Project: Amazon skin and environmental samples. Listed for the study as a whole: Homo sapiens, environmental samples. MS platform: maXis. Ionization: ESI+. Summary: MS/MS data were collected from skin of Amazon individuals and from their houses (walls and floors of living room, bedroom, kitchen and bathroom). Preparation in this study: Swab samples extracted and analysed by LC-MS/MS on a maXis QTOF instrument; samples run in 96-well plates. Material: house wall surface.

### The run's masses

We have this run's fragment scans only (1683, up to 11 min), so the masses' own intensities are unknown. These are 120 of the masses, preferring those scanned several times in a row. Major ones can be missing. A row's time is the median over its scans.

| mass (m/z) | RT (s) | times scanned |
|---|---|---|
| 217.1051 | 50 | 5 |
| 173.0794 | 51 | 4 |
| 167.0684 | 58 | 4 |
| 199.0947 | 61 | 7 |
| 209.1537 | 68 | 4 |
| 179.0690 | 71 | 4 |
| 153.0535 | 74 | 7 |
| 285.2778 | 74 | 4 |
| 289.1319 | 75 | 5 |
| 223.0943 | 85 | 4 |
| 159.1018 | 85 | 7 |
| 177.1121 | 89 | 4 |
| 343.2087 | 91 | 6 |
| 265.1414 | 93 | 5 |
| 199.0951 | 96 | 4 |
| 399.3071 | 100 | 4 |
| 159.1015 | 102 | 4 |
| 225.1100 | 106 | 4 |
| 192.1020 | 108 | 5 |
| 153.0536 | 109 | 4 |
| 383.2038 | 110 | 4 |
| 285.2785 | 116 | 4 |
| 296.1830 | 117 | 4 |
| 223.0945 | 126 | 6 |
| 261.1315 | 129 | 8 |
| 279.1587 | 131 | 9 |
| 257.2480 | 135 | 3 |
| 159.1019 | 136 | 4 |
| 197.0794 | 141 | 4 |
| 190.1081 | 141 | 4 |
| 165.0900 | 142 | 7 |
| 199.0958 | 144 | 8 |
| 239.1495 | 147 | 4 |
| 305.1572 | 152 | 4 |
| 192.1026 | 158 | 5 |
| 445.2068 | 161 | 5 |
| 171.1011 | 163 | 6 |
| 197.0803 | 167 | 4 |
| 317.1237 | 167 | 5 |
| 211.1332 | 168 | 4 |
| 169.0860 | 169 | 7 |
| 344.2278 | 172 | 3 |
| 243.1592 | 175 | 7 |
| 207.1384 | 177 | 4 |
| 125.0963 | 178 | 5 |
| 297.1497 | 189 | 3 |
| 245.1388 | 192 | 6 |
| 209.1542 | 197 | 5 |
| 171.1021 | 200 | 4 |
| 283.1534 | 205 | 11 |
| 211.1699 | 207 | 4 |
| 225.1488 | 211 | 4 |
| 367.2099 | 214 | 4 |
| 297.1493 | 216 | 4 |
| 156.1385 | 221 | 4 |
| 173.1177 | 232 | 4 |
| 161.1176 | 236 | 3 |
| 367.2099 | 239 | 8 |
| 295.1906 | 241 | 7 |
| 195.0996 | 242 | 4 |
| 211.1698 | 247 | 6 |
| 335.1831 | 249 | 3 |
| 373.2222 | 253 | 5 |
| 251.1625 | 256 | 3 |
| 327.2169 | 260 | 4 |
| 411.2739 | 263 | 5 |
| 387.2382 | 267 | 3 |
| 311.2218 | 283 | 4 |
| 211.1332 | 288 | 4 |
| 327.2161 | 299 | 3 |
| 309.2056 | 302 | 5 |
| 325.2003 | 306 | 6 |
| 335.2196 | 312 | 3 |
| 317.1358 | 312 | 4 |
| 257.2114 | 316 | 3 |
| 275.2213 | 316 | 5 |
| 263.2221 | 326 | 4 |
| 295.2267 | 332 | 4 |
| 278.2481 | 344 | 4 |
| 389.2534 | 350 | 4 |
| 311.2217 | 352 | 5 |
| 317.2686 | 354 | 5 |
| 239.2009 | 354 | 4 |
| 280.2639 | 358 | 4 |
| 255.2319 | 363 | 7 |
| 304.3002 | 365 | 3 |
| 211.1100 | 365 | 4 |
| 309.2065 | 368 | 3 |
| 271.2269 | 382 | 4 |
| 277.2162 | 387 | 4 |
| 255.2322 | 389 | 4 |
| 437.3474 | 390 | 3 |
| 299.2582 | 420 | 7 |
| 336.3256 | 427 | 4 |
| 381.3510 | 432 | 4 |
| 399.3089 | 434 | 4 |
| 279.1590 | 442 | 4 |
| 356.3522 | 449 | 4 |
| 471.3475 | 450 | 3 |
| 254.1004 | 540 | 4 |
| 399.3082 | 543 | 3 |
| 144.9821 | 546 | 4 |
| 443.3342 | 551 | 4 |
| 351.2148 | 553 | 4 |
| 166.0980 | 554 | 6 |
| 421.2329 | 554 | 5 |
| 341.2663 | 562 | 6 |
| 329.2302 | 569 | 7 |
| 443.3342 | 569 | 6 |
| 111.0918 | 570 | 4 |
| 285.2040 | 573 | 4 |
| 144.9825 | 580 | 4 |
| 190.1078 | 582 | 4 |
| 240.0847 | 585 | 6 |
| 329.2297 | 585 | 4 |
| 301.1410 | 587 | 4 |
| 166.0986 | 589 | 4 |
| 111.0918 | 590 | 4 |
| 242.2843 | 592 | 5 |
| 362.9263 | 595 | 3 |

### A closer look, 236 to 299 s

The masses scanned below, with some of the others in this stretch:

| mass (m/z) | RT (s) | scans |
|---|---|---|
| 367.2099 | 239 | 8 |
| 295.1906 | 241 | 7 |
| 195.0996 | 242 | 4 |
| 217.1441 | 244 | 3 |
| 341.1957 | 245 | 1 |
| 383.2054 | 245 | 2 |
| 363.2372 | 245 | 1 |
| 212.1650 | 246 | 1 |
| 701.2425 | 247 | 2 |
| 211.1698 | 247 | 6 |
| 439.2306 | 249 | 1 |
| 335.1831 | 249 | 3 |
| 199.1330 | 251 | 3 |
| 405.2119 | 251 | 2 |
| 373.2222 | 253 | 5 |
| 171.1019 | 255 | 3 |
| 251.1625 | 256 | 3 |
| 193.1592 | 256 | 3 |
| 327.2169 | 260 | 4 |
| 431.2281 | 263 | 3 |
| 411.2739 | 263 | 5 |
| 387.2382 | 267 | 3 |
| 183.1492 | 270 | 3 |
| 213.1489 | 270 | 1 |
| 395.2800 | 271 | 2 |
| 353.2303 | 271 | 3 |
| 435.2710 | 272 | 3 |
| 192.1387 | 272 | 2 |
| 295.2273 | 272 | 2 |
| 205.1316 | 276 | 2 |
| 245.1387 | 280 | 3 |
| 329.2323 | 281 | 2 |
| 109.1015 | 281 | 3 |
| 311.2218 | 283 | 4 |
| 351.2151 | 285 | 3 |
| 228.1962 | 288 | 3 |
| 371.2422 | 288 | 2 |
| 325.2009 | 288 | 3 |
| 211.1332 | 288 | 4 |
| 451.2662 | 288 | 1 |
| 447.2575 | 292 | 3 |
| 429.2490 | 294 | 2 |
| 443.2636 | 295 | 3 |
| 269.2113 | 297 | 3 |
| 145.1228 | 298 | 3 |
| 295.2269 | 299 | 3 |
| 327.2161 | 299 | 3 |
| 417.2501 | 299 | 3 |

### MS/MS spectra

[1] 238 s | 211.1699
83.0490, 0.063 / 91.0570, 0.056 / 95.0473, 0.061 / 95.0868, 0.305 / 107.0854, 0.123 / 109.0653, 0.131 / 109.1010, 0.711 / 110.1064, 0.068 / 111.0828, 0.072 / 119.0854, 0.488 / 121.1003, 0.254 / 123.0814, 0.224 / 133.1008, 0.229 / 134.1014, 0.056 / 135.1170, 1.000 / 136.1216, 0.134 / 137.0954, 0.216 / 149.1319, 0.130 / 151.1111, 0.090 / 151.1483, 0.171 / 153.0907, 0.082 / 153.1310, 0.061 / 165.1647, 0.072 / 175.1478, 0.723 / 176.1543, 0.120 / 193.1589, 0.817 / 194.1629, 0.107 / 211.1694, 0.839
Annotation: The ion is C13H23O2+.
Fragment ions:
  83.0490: C5H7O+ (loss of C8H16O)
  107.0854: C8H11+ (loss of C5H12O2)
  109.0653: C7H9O+ (loss of C6H14O)
  109.1010: C8H13+ (loss of C5H10O2)
  121.1003: C9H13+ (loss of C4H10O2)
  123.0814: C8H11O+ (loss of C5H12O)
  133.1008: C10H13+
  135.1170: C10H15+ (loss of C3H8O2)
  137.0954: C9H13O+ (loss of C4H10O)
  149.1319: C11H17+ (loss of C2H6O2)
  151.1111: C10H15O+ (loss of C3H8O)
  151.1483: C11H19+ (loss of C2H4O2)
  153.0907: C9H13O2+ (loss of C4H10)
  165.1647: C12H21+ (loss of CH2O2)
  175.1478: C13H19+ (loss of 2 H2O)
  193.1589: C13H21O+ (loss of H2O)
  211.1694: C13H23O2+ (precursor)

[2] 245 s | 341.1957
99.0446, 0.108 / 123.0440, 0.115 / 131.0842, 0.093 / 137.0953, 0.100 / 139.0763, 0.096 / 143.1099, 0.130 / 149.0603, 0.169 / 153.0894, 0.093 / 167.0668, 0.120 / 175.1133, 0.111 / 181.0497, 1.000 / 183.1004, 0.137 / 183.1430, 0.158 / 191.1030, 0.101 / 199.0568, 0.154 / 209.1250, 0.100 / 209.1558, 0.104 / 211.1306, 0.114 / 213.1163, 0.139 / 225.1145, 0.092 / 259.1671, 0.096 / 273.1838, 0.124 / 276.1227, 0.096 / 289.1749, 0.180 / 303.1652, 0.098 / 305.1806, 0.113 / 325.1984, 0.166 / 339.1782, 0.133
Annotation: Ion formula probably C18H29O6+.

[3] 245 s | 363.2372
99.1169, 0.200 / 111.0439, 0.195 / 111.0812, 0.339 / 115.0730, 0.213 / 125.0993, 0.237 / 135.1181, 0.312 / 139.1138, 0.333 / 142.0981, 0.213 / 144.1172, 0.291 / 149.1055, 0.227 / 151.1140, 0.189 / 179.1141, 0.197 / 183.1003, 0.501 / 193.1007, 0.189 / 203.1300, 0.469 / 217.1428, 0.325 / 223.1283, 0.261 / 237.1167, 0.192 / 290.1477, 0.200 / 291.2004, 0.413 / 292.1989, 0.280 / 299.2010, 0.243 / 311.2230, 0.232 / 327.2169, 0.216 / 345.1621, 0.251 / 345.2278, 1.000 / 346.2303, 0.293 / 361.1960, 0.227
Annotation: Neutral losses: H2O to 345.2278, 2 H2O to 327.2169. By mass alone: 111.0812 C7H11O+, 99.1169 C7H15+.

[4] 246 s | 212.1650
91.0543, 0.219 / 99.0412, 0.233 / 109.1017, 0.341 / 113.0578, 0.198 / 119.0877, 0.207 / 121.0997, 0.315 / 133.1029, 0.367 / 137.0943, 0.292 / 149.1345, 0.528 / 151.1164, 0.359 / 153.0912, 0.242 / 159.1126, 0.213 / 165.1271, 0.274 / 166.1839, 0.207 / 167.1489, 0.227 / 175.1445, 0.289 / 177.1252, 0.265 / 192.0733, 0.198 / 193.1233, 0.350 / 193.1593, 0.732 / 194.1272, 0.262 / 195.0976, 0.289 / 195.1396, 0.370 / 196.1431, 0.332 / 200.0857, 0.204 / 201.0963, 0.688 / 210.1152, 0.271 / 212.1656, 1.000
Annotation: The ion is C12H22NO2+. Some main peaks are unassigned, so the spectrum may be mixed.

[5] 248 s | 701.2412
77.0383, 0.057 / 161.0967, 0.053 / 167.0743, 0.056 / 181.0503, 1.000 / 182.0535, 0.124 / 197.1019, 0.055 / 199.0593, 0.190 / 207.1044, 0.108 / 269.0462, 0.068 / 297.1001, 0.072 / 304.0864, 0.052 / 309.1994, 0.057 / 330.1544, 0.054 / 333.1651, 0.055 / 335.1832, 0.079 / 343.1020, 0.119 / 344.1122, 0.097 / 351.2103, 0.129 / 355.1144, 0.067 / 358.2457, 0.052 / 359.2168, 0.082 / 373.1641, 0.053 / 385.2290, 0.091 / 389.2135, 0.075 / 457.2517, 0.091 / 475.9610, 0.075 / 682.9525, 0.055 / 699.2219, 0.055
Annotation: Likely formula C35H40O15 ([M+H]+, ion C35H41O15+). A better scan would help confirm this.
Fragment ions:
  77.0383: C6H5+
  161.0967: C11H13O+
  181.0503: C9H9O4+
  197.1019: C7H17O6+
  199.0593: C9H11O5+
  269.0462: C15H9O5+
  333.1651: C26H21+
  335.1832: C19H27O5+
  343.1020: C15H19O9+
  351.2103: C27H27+
  373.1641: C21H25O6+
  389.2135: C26H29O3+
Candidates for C35H40O15 [M+H]+, with the chance of each:
  COc1cc(C2OCC3C(c4ccc(OC5OC(COC(=O)c6cc(OC)c(O)c(OC)c6)C(O)C(O)C5O)c(OC)c4)OCC23)ccc1O (in silico): 0.13
  none of these: 0.87

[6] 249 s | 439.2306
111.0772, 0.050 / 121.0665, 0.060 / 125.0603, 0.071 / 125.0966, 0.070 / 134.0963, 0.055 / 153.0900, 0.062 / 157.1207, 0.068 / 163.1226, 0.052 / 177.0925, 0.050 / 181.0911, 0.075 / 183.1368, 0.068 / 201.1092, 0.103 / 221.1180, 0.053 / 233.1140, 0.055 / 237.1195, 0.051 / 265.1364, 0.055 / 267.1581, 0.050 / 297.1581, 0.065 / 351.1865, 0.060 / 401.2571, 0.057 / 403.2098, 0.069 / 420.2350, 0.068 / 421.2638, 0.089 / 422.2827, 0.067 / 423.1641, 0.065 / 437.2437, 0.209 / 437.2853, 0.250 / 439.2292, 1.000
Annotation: Neutral losses: 2 H2O to 403.2098. By mass alone: 163.1226 C10H15N2+, 134.0963 C9H12N+, 125.0966 C8H13O+, 125.0603 C7H9O2+.

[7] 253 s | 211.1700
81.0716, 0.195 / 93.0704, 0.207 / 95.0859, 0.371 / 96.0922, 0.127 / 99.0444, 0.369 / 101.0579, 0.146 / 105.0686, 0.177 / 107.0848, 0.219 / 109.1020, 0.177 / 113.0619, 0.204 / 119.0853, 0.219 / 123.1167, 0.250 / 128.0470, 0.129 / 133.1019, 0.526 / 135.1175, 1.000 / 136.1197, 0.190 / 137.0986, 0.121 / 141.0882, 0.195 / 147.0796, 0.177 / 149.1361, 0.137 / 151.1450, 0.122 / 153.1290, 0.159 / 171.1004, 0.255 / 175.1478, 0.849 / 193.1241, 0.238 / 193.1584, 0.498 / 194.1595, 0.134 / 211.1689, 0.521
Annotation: The ion is C13H23O2+.
Fragment ions:
  93.0704: C7H9+ (loss of C6H14O2)
  95.0859: C7H11+ (loss of C6H12O2)
  99.0444: C5H7O2+ (loss of C8H16)
  107.0848: C8H11+ (loss of C5H12O2)
  109.1020: C8H13+ (loss of C5H10O2)
  123.1167: C9H15+ (loss of C4H8O2)
  133.1019: C10H13+
  135.1175: C10H15+ (loss of C3H8O2)
  175.1478: C13H19+ (loss of 2 H2O)
  193.1584: C13H21O+ (loss of H2O)
  211.1689: C13H23O2+ (precursor)

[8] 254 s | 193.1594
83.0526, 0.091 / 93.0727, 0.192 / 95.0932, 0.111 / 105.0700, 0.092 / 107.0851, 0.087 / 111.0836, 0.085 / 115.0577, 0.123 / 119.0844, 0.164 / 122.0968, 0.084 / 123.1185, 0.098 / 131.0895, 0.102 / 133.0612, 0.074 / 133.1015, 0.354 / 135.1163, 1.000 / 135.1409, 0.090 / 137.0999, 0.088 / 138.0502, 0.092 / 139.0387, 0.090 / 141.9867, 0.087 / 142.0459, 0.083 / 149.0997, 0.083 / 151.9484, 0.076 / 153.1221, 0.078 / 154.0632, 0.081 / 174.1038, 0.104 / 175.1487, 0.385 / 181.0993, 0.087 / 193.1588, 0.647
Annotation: The ion is C13H21O+.
Fragment ions:
  105.0700: C8H9+ (loss of C5H12O)
  107.0851: C8H11+ (loss of C5H10O)
  133.1015: C10H13+ (loss of C3H8O)
  135.1163: C10H15+ (loss of C3H6O)
  175.1487: C13H19+ (loss of H2O)
  193.1588: C13H21O+ (precursor)
Candidates for C13H20O [M+H]+, with the chance of each:
  beta-ionone, CC(=O)C=CC1=C(C)CCCC1(C)C: 0.17
  Ionone, CC(=O)C=CC1C(C)=CCCC1(C)C: 0.11
  4-(3,5,6-trimethylcyclohex-2-en-1-yl)but-3-en-2-one, CC(=O)C=CC1C=C(C)CC(C)C1C: 0.10
  none of these: 0.62

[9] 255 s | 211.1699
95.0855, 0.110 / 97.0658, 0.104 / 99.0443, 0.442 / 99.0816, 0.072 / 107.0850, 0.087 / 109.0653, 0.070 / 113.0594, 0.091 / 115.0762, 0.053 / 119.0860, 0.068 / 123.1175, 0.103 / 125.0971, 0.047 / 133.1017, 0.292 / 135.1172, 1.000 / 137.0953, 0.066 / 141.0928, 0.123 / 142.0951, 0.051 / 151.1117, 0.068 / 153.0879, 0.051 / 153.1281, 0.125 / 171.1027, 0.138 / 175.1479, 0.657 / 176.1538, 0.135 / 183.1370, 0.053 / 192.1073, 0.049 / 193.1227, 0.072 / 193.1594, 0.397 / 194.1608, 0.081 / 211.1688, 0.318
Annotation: The ion is C13H23O2+.
Fragment ions:
  95.0855: C7H11+ (loss of C6H12O2)
  97.0658: C6H9O+ (loss of C7H14O)
  99.0443: C5H7O2+ (loss of C8H16)
  107.0850: C8H11+ (loss of C5H12O2)
  109.0653: C7H9O+ (loss of C6H14O)
  113.0594: C6H9O2+ (loss of C7H14)
  115.0762: C6H11O2+ (loss of C7H12)
  123.1175: C9H15+ (loss of C4H8O2)
  125.0971: C8H13O+ (loss of C5H10O)
  133.1017: C10H13+
  135.1172: C10H15+ (loss of C3H8O2)
  137.0953: C9H13O+ (loss of C4H10O)
  151.1117: C10H15O+ (loss of C3H8O)
  153.1281: C10H17O+ (loss of C3H6O)
  175.1479: C13H19+ (loss of 2 H2O)
  183.1370: C11H19O2+ (loss of C2H4)
  193.1594: C13H21O+ (loss of H2O)
  211.1688: C13H23O2+ (precursor)

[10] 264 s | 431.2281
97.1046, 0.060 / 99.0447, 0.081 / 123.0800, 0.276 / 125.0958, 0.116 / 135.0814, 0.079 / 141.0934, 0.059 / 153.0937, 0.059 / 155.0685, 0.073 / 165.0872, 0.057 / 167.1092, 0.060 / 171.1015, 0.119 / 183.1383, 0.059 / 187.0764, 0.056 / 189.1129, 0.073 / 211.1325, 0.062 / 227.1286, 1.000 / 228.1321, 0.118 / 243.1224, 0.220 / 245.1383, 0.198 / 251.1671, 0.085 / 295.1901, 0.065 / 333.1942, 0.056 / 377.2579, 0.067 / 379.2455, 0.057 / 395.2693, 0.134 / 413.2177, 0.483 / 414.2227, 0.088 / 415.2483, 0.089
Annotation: Likely formula C21H34O9 ([M+H]+, ion C21H35O9+).
Fragment ions:
  99.0447: C5H7O2+
  123.0800: C8H11O+
  125.0958: C8H13O+
  135.0814: C9H11O+
  171.1015: C9H15O3+
  183.1383: C11H19O2+
  187.0764: C12H11O2+
  189.1129: C9H17O4+
  211.1325: C12H19O3+
  227.1286: C12H19O4+
  243.1224: C12H19O5+ (loss of C9H16O4)
  245.1383: C12H21O5+ (loss of C9H14O4)
  295.1901: C17H27O4+ (loss of C4H8O5)
  413.2177: C21H33O8+ (loss of H2O)

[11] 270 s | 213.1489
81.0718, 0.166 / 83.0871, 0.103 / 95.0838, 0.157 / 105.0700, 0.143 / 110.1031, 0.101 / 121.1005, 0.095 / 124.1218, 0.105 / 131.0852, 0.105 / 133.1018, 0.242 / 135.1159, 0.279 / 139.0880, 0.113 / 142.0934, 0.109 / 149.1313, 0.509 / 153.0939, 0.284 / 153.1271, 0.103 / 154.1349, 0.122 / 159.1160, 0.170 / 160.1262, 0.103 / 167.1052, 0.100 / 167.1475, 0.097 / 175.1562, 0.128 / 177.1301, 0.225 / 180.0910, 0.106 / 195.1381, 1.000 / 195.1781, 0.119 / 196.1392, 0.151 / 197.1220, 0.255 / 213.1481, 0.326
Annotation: The ion is C12H21O3+.

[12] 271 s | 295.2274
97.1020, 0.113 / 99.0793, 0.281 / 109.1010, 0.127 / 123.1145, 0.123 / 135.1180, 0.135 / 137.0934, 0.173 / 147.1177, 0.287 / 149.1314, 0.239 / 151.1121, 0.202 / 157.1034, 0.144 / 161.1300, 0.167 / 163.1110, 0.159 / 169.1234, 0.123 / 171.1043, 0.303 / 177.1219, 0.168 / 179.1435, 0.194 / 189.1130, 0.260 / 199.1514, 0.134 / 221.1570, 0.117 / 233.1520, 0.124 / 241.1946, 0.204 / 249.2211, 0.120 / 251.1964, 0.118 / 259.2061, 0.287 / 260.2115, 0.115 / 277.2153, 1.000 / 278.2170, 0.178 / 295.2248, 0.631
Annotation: The ion is C18H31O3+.
Fragment ions:
  97.1020: C7H13+ (loss of C11H18O3)
  109.1010: C8H13+ (loss of C10H18O3)
  147.1177: C11H15+ (loss of C7H16O3)
  149.1314: C11H17+ (loss of C7H14O3)
  151.1121: C10H15O+ (loss of C8H16O2)
  163.1110: C11H15O+ (loss of C7H16O2)
  169.1234: C10H17O2+ (loss of C8H14O)
  179.1435: C12H19O+ (loss of C6H12O2)
  241.1946: C18H25+ (loss of 3 H2O)
  249.2211: C17H29O+ (loss of CH2O2)
  259.2061: C18H27O+ (loss of 2 H2O)
  277.2153: C18H29O2+ (loss of H2O)
  295.2248: C18H31O3+ (precursor)

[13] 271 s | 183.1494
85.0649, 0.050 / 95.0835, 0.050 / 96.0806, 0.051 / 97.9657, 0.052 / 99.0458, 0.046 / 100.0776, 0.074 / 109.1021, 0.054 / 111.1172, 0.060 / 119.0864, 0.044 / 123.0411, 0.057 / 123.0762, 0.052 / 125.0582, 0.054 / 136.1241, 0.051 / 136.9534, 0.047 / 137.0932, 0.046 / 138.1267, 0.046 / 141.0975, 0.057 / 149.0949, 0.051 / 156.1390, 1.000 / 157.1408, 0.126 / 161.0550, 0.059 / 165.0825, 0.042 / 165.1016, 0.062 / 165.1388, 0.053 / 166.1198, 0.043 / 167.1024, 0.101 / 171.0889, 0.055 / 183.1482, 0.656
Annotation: Likely formula C10H18N2O ([M+H]+, ion C10H19N2O+).
Fragment ions:
  85.0649: C5H9O+ (loss of C5H10N2)
  96.0806: C6H10N+ (loss of C4H9NO)
  109.1021: C8H13+ (loss of C2H6N2O)
  111.1172: C8H15+ (loss of C2H4N2O)
  119.0864: C9H11+
  138.1267: C9H16N+ (loss of CH3NO)
  156.1390: C9H18NO+ (loss of HCN)
  165.1388: C10H17N2+ (loss of H2O)
  183.1482: C10H19N2O+ (precursor)

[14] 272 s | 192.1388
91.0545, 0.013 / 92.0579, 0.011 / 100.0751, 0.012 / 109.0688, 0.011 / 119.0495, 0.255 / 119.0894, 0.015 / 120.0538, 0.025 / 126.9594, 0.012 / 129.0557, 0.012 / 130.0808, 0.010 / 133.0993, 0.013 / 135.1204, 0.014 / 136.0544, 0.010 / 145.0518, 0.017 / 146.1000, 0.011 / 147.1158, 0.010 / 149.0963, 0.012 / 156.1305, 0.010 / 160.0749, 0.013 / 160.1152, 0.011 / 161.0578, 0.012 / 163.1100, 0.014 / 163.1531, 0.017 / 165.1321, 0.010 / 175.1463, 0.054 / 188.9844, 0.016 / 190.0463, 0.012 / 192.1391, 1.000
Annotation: The ion is C12H18NO+. Class: Benzene and substituted derivatives.
Fragment ions:
  91.0545: C7H7+ (loss of C5H11NO)
  100.0751: C5H10NO+ (loss of C7H8)
  119.0495: C8H7O+ (loss of C4H11N)
  149.0963: C10H13O+ (loss of C2H5N)
  192.1391: C12H18NO+ (precursor)

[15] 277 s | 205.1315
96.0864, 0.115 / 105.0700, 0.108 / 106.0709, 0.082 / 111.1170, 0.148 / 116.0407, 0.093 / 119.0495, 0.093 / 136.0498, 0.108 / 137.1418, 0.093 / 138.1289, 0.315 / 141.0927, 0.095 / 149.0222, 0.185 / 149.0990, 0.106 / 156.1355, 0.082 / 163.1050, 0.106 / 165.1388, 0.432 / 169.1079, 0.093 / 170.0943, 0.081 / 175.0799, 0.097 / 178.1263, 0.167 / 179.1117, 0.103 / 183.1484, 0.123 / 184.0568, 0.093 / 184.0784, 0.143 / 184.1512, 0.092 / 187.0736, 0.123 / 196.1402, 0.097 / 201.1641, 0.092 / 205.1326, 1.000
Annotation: The ion is C10H18N2NaO+. This ion alone may not settle the call.

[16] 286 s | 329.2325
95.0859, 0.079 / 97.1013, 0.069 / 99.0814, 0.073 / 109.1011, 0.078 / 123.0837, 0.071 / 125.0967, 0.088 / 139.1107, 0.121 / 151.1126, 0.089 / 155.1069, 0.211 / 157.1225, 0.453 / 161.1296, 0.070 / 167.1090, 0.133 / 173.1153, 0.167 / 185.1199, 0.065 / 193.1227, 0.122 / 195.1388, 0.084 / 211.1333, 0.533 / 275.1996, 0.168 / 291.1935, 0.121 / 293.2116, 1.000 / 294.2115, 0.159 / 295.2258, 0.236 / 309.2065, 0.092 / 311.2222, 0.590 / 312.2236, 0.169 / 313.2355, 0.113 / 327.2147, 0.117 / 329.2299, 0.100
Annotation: Likely formula C18H32O5 ([M+H]+, ion C18H33O5+).
Fragment ions:
  95.0859: C7H11+
  97.1013: C7H13+
  99.0814: C6H11O+
  109.1011: C8H13+
  125.0967: C8H13O+
  139.1107: C9H15O+ (loss of C9H18O4)
  151.1126: C10H15O+ (loss of C8H18O4)
  155.1069: C9H15O2+ (loss of C9H18O3)
  157.1225: C9H17O2+ (loss of C9H16O3)
  195.1388: C12H19O2+ (loss of C6H14O3)
  211.1333: C12H19O3+ (loss of C6H14O2)
  275.1996: C18H27O2+ (loss of 3 H2O)
  293.2116: C18H29O3+ (loss of 2 H2O)
  311.2222: C18H31O4+ (loss of H2O)
  329.2299: C18H33O5+ (precursor)

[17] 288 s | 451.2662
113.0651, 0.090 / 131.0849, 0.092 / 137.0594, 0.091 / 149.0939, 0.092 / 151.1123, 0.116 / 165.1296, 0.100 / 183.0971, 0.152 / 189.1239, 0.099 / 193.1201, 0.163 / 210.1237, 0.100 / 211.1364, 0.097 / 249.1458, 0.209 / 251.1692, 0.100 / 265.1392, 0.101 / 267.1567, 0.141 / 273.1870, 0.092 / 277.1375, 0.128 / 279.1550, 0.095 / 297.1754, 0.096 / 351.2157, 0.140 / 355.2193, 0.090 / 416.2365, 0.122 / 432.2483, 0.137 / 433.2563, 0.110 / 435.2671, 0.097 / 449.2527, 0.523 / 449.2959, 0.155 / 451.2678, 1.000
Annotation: Neutral losses: H2O to 433.2563. By mass alone: 151.1123 C10H15O+, 131.0849 C10H11+.

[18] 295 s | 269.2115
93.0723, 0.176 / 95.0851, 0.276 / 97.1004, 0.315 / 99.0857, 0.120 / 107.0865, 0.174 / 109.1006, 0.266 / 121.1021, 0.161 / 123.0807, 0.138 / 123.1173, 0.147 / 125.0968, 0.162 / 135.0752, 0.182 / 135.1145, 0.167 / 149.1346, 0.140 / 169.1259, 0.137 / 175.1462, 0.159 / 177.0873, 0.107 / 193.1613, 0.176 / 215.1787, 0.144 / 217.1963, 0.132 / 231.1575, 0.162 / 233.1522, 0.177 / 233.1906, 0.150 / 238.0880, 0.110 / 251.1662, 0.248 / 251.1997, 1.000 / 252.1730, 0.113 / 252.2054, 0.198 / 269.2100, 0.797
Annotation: The ion is C16H29O3+.
Fragment ions:
  95.0851: C7H11+ (loss of C9H18O3)
  97.1004: C7H13+ (loss of C9H16O3)
  107.0865: C8H11+ (loss of C8H18O3)
  109.1006: C8H13+ (loss of C8H16O3)
  121.1021: C9H13+ (loss of C7H16O3)
  123.0807: C8H11O+ (loss of C8H18O2)
  123.1173: C9H15+ (loss of C7H14O3)
  125.0968: C8H13O+ (loss of C8H16O2)
  215.1787: C16H23+ (loss of 3 H2O)
  233.1906: C16H25O+ (loss of 2 H2O)
  251.1997: C16H27O2+ (loss of H2O)
  269.2100: C16H29O3+ (precursor)

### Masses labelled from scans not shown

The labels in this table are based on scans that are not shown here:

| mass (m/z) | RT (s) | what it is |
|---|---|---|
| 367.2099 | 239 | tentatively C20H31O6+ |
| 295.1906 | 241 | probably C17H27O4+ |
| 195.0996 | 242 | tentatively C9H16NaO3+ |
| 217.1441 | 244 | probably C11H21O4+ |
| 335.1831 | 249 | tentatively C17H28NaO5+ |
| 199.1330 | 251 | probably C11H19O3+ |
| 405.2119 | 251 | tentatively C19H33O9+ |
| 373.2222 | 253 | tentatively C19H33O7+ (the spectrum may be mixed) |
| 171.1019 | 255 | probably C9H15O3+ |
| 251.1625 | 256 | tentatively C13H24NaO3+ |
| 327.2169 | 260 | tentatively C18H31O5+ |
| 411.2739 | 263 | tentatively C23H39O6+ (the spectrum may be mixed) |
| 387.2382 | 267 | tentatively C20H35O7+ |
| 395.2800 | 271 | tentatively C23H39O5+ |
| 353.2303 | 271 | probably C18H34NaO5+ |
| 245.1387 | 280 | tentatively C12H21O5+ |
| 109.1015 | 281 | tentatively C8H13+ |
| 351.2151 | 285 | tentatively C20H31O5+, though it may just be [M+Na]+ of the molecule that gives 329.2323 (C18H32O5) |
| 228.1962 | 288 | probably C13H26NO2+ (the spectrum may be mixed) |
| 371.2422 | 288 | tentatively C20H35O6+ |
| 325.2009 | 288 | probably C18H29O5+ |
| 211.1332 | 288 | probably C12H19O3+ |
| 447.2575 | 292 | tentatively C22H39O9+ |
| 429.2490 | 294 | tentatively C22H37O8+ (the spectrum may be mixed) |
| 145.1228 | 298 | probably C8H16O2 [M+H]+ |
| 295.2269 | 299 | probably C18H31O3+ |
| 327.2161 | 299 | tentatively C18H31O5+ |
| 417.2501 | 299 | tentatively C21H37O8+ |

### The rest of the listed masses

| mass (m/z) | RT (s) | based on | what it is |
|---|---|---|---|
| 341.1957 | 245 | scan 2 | tentatively C18H29O6+ |
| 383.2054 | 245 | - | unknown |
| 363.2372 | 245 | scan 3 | unknown |
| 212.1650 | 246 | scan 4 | probably C12H22NO2+ (the spectrum may be mixed) |
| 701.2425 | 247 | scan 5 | probably C35H40O15 [M+H]+ |
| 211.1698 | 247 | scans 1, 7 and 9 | C13H23O2+ |
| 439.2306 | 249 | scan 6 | unknown |
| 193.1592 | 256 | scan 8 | C13H21O+ |
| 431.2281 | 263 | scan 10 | probably C21H34O9 [M+H]+ |
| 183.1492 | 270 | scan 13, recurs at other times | probably C10H18N2O [M+H]+ (perhaps background, or a peak's tail) |
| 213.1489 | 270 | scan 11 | probably C12H21O3+ |
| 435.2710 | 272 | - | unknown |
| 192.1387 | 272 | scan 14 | C12H18NO+ |
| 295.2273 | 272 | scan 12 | C18H31O3+ |
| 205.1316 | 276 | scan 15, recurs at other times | probably C10H18N2NaO+ (perhaps background, or a peak's tail) |
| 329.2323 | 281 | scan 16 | probably C18H32O5 [M+H]+ |
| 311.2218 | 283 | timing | probably [M+H-H2O]+ of the molecule that gives 329.2323 (C18H32O5) |
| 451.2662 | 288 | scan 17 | unknown |
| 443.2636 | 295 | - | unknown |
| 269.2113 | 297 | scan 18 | C16H29O3+ |

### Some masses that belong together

- At 281 s, 2 masses probably come from one molecule, C18H32O5: 329.2323 [M+H]+ and 311.2218 [M+H-H2O]+.